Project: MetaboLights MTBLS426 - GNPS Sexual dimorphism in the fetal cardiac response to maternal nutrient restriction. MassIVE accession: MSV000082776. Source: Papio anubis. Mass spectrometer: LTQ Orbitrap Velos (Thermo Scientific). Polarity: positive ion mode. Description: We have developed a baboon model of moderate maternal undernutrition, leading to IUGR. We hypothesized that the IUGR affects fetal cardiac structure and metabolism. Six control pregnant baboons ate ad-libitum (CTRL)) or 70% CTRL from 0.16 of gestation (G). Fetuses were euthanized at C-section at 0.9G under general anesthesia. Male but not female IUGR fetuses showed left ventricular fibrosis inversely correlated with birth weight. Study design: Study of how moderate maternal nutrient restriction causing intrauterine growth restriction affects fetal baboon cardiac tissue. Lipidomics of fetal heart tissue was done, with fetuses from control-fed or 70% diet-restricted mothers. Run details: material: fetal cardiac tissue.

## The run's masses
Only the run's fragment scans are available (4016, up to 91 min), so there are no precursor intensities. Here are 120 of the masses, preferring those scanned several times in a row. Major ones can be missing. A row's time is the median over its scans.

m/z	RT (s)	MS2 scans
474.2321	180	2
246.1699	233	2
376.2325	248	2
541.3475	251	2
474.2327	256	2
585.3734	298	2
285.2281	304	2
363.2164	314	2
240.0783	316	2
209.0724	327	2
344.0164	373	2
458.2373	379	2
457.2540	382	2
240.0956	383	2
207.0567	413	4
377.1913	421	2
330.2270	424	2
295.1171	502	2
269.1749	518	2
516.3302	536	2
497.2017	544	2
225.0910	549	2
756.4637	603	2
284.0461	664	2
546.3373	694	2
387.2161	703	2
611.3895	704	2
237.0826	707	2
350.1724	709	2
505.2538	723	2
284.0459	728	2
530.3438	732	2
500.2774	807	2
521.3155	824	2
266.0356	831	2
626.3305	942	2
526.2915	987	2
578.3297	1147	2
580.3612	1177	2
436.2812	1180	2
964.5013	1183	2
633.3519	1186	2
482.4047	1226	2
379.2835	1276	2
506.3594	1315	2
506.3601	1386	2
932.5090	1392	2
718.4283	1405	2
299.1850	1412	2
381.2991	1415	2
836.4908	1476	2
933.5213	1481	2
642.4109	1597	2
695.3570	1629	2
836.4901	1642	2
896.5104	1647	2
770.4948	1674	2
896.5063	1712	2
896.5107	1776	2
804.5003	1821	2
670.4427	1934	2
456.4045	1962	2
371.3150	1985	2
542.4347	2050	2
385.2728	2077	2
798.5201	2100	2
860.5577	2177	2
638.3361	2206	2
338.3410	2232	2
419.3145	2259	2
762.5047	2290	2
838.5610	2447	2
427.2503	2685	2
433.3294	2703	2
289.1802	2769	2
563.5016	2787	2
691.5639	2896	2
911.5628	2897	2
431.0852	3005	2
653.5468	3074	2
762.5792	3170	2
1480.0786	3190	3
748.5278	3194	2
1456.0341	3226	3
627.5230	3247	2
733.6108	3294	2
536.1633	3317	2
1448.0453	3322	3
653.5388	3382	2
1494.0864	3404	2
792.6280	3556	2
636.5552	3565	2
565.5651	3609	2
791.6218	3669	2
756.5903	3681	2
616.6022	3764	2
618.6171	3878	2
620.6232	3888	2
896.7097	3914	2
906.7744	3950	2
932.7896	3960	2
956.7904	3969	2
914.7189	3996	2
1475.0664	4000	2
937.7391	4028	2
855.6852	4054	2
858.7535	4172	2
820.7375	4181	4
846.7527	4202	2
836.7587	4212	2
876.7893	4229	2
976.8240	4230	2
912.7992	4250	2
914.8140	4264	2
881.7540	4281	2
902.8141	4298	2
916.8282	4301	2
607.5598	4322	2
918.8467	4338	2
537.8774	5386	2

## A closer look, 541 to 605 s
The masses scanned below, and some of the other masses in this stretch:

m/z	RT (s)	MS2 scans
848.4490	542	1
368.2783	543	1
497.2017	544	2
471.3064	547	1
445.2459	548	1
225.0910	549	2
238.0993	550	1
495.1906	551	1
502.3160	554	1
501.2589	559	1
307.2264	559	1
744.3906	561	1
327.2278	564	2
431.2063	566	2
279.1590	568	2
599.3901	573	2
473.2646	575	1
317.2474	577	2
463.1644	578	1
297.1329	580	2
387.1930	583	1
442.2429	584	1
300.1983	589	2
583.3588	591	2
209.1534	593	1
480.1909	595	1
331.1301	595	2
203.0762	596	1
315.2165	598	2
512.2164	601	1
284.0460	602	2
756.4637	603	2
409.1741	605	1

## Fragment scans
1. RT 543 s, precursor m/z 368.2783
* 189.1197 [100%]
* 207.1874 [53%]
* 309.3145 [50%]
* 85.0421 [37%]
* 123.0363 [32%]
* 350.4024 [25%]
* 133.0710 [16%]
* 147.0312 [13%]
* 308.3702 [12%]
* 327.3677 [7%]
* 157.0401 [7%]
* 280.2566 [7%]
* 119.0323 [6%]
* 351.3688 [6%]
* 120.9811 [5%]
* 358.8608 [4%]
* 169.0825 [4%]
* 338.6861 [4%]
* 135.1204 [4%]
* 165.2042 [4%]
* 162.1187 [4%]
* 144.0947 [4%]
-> Tentative composition C21H38NO4+. This scan alone may not settle the call. Some main peaks are unassigned, so the spectrum may be mixed.

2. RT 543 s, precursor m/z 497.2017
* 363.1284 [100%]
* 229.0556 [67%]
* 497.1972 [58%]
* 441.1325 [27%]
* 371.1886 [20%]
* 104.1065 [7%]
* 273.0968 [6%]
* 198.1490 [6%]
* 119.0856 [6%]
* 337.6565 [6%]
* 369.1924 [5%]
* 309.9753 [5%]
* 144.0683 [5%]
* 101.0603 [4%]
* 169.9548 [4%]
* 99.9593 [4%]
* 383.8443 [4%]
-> Low-mass fragments fit 119.0856 C9H11+, 104.1065 C5H14NO+. Formula: undetermined. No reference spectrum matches.

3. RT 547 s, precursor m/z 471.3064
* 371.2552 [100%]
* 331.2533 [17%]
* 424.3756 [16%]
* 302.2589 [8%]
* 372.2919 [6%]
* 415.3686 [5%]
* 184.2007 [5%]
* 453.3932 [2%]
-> Tentative composition C24H43N2O7+. This scan alone may not settle the call.
Peak assignments:
- 371.2552 C19H35N2O5+

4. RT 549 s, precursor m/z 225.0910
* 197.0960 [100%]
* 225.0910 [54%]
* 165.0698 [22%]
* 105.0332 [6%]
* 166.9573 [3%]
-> [M+H-H2O]+ of C15H14O3; best candidate, uncertain: methyl 2-hydroxy-2,2-diphenylacetate, COC(=O)C(O)(c1ccccc1)c1ccccc1.
Peak assignments:
- 105.0332 C7H5O+
- 165.0698 C13H9+ (C2H4O2 lost)
- 197.0960 C14H13O+ (CO lost)
- 225.0910 C15H13O2+ precursor
Structure candidates for C15H14O3 [M+H-H2O]+, most likely first:
- methyl 2-hydroxy-2,2-diphenylacetate, COC(=O)C(O)(c1ccccc1)c1ccccc1 (69%)
- not listed (31%)

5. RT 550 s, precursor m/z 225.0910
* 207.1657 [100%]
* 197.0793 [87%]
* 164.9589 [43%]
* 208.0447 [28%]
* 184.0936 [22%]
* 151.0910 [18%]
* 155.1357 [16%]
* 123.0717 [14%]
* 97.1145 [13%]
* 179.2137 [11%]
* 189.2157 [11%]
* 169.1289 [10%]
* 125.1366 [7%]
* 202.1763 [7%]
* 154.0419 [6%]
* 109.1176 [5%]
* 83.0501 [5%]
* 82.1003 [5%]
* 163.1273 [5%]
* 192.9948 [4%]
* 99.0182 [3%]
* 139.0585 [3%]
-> Ion formula C15H13O2+; adduct and structure open. This scan alone may not settle the call. Some main peaks are unassigned, so the spectrum may be mixed.

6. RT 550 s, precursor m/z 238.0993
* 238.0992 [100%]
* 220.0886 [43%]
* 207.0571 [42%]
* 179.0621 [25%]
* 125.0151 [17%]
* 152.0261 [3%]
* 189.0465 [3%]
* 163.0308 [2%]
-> Ketamine, C13H16ClNO, [M+H]+, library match (level 2). SMILES c1(Cl)ccccc1C1(NC)CCCCC1=O Regioisomers cannot be ruled out by MS2. Compound class: Benzenoids / Benzene and substituted derivatives.
Peak assignments:
- 125.0151 C7H6Cl+ chlorobenzyl
- 152.0261 C8H7ClN+ (C5H10O lost)
- 163.0308 C10H8Cl+ (C3H9NO lost)
- 179.0621 C11H12Cl+ (C2H5NO lost)
- 189.0465 C12H10Cl+
- 207.0571 C12H12ClO+ (CH5N lost)
- 220.0886 C13H15ClN+ (H2O lost)
- 238.0992 C13H17ClNO+ precursor

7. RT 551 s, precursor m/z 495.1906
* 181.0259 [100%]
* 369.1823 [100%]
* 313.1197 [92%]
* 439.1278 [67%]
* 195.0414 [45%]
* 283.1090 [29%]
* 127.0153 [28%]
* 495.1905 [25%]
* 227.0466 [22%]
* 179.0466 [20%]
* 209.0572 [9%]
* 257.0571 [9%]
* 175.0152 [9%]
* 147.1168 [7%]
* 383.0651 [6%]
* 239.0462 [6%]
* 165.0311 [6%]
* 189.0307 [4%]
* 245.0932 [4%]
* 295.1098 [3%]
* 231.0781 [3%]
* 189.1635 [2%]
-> Mass differences fit C4H8 to 439.1278. Low-mass fragments fit 147.1168 C11H15+. Ranked ion formulas (unconfirmed): C21H37O9P2+, score 0.28. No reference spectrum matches.

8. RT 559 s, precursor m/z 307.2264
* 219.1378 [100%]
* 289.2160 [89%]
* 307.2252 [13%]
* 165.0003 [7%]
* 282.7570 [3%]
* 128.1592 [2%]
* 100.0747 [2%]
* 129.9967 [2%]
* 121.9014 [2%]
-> C19H31O3+; most likely C19H30O3 as [M+H]+. No structure assigned.
Peak assignments:
- 219.1378 C14H19O2+ (C5H12O lost)
- 289.2160 C19H29O2+ (H2O lost)
- 307.2252 C19H31O3+ precursor
Structure candidates for C19H30O3 [M+H]+, most likely first:
- Oxandrolone, CC12COC(=O)CC1CCC1C2CCC2(C)C1CCC2(C)O (49%)
- 2-hydroxy-3,5-bis(4-methylpentyl)benzoic acid, CC(C)CCCc1cc(CCCC(C)C)c(O)c(C(=O)O)c1 (3%)
- not listed (48%)

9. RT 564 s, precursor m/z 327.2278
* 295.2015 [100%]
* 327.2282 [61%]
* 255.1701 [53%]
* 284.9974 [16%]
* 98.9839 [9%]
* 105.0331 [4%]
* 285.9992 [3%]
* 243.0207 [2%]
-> Tentative composition C17H31N2O4+.
Peak assignments:
- 255.1701 C13H23N2O3+ (C4H8O lost)
- 295.2015 C16H27N2O3+ (CH4O lost)
- 327.2282 C17H31N2O4+ precursor

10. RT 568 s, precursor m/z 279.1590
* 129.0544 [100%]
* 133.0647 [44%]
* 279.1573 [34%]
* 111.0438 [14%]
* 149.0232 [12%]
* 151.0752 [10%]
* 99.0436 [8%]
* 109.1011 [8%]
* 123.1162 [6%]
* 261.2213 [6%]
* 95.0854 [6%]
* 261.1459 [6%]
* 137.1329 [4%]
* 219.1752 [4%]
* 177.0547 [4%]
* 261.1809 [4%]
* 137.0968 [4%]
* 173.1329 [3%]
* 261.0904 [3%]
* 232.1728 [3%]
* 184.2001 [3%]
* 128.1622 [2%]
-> C16H23O4+; most likely C16H22O4 as [M+H]+. No structure assigned.
Peak assignments:
- 95.0854 C7H11+
- 99.0436 C5H7O2+
- 109.1011 C8H13+
- 111.0438 C6H7O2+
- 123.1162 C9H15+
- 129.0544 C6H9O3+
- 133.0647 C9H9O+
- 137.1329 C10H17+
- 149.0232 C8H5O3+
- 151.0752 C9H11O2+
- 279.1573 C16H23O4+ precursor
Structure candidates for C16H22O4 [M+H]+, most likely first:
- Dibutyl phthalate, CCCCOC(=O)c1ccccc1C(=O)OCCCC (23%)
- Diisobutyl phthalate, CC(C)COC(=O)c1ccccc1C(=O)OCC(C)C (6%)
- not listed (71%)

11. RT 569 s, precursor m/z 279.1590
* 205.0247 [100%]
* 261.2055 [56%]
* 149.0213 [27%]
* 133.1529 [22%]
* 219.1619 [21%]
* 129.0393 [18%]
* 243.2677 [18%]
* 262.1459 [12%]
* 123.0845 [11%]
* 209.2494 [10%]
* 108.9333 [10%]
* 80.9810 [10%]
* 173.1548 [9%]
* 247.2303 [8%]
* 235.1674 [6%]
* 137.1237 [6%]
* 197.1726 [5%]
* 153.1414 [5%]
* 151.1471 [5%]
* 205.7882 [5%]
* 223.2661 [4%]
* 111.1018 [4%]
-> Ion formula C16H23O4+; adduct and structure open. This scan alone may not settle the call. Some main peaks are unassigned, so the spectrum may be mixed.

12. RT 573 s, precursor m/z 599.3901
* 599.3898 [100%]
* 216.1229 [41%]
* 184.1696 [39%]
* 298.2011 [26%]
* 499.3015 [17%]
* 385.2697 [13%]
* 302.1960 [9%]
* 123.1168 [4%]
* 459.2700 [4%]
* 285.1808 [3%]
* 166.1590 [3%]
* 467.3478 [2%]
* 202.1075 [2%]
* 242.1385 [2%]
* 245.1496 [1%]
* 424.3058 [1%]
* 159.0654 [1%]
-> Low-mass fragments fit 166.1590 C11H20N+, 123.1168 C9H15+. Formula: undetermined. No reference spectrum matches.

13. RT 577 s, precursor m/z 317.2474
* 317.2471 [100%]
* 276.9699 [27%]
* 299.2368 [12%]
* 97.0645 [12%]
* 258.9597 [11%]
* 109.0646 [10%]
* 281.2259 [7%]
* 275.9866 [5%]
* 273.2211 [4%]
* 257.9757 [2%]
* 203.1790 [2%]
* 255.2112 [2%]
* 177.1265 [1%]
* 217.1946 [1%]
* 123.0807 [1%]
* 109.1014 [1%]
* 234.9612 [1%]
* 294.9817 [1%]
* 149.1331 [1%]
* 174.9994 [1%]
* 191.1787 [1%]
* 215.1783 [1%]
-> C21H33O2+; most likely C21H32O2 as [M+H]+. No structure assigned. Likely class: Steroids and steroid derivatives.
Peak assignments:
- 97.0645 C6H9O+
- 109.0646 C7H9O+
- 177.1265 C12H17O+
- 203.1790 C15H23+
- 217.1946 C16H25+
- 255.2112 C19H27+ (C2H6O2 lost)
- 273.2211 C19H29O+ (C2H4O lost)
- 281.2259 C21H29+ (2 H2O lost)
- 299.2368 C21H31O+ (H2O lost)
- 317.2471 C21H33O2+ precursor
Structure candidates for C21H32O2 [M+H]+, most likely first:
- 20-hydroxypregn-4-en-3-one, CC(O)C1CCC2C3CCC4=CC(=O)CCC4(C)C3CCC12C (25%)
- Calusterone, CC1CC2=CC(=O)CCC2(C)C2CCC3(C)C(CCC3(C)O)C12 (9%)
- pregnenolone, CC(=O)C1CCC2C3CC=C4CC(O)CCC4(C)C3CCC12C (7%)
- not listed (59%)

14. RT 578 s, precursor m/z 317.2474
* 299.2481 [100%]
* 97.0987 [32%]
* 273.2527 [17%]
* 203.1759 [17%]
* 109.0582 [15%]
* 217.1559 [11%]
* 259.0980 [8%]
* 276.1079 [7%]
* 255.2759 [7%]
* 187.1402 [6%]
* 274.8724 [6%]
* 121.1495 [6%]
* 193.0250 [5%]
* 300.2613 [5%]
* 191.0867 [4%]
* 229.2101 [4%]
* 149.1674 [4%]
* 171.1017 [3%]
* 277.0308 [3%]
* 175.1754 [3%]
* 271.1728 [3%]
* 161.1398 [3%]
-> Ion formula C21H33O2+; adduct and structure open. This scan alone may not settle the call. Some main peaks are unassigned, so the spectrum may be mixed.

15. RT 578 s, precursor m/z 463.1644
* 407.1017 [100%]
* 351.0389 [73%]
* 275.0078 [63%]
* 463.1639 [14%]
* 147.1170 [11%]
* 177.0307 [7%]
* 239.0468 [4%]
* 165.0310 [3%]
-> Mass differences fit C4H8 to 407.1017. Low-mass fragments fit 147.1170 C11H15+. Formula: undetermined. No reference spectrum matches.

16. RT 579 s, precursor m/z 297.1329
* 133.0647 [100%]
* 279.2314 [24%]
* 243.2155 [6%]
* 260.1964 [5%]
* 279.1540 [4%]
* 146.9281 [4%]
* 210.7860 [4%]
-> Ranked ion formulas (unconfirmed): C15H21O6+, score 0.11. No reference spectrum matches.

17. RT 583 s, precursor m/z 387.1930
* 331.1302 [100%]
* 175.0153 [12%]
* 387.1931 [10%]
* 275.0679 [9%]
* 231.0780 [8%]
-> Mass differences fit C4H8 to 331.1302. Ranked ion formulas (unconfirmed): C19H32O6P+, score 0.15. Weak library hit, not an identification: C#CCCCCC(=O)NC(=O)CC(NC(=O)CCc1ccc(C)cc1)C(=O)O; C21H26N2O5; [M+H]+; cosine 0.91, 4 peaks.

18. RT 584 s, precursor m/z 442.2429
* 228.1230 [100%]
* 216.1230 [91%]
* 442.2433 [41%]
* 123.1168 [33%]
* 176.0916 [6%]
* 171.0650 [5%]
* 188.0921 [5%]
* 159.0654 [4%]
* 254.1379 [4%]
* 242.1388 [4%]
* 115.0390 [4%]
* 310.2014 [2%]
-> Ranked ion formulas (unconfirmed): C22H36NO8+, score 0.64. Under C22H36NO8+: fragment formulas: 254.1379 C13H20NO4+, 228.1230 C11H18NO4+, 216.1230 C10H18NO4+, 188.0921 C8H14NO4+, 176.0916 C7H14NO4+, 171.0650 C8H11O4+, 159.0654 C7H11O4+, 123.1168 C9H15+. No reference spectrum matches.

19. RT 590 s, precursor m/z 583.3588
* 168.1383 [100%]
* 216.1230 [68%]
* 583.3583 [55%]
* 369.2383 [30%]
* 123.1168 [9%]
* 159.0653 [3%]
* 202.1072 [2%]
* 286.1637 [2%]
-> Low-mass fragments fit 123.1168 C9H15+. Ranked ion formulas (unconfirmed): C30H51N2O9+, score 0.09. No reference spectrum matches.

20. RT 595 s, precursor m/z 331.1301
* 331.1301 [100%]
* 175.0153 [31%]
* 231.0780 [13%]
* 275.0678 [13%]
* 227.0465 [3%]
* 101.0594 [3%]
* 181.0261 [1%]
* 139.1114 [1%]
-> Tentative composition C15H24O6P+.
Peak assignments:
- 101.0594 C5H9O2+
- 175.0153 C6H8O4P+
- 227.0465 C10H12O4P+
- 231.0780 C10H16O4P+
- 275.0678 C11H16O6P+ (C4H8 lost)
- 331.1301 C15H24O6P+ precursor
Structure candidates for C15H23O6P [M+H]+, most likely first:
- CCCCOP(=O)(OCC1(CO)COC1)Oc1ccccc1 (in silico) (15%)
- not listed (85%)

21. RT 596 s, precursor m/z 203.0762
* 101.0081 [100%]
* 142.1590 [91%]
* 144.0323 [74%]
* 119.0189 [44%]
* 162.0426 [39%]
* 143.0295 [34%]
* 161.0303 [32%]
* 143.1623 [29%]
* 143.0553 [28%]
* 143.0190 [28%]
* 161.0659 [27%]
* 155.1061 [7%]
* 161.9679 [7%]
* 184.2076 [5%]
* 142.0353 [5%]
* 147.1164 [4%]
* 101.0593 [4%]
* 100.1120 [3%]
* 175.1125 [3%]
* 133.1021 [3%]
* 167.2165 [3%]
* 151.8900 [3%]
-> Mass differences fit C2H2O to 161.0659, C3H6 to 161.0303, C2H4O2 to 143.0553. Formula: undetermined. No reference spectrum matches.

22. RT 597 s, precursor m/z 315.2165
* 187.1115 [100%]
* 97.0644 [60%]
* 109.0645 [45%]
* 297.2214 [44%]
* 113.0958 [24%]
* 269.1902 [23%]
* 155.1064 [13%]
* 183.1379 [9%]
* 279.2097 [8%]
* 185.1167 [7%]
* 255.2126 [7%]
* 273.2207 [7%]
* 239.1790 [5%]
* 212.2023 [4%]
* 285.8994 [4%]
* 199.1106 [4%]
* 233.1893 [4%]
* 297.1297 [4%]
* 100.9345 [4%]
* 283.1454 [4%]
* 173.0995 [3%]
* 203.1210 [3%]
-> Ranked ion formulas (unconfirmed): C17H31O5+, score 0.37. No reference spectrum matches.

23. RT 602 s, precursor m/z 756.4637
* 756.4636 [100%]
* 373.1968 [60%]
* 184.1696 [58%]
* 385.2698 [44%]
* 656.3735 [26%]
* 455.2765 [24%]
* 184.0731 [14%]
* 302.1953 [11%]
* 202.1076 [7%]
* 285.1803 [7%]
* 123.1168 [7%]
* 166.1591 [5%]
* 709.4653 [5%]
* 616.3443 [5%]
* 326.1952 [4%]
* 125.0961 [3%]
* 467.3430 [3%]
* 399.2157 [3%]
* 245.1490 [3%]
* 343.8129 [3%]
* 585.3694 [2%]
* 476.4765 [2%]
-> Low-mass fragments fit 166.1591 C11H20N+, 123.1168 C9H15+. Formula: undetermined. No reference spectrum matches.

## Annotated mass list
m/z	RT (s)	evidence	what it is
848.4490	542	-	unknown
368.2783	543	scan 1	tentatively C21H38NO4+ (the spectrum may be mixed)
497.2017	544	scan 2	unknown
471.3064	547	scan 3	tentatively C24H43N2O7+
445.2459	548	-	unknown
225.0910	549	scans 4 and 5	tentatively methyl 2-hydroxy-2,2-diphenylacetate, C15H14O3 [M+H-H2O]+
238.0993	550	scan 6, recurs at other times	putatively Ketamine, C13H16ClNO [M+H]+ (perhaps background, or a peak's tail)
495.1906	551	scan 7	unknown
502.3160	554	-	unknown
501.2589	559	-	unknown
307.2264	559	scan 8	probably C19H30O3 [M+H]+
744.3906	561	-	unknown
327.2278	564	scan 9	tentatively C17H31N2O4+
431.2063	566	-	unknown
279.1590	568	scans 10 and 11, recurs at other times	probably C16H22O4 [M+H]+ (perhaps background, or a peak's tail)
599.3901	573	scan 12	unknown
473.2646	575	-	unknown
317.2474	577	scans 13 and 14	probably C21H32O2 [M+H]+
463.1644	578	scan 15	unknown
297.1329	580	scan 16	unknown
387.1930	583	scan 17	unknown
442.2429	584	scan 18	unknown
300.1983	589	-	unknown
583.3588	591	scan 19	unknown
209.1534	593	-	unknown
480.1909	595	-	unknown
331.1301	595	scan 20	tentatively C15H24O6P+
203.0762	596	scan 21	unknown
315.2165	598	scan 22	unknown
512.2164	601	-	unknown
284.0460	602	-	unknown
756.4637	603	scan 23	unknown
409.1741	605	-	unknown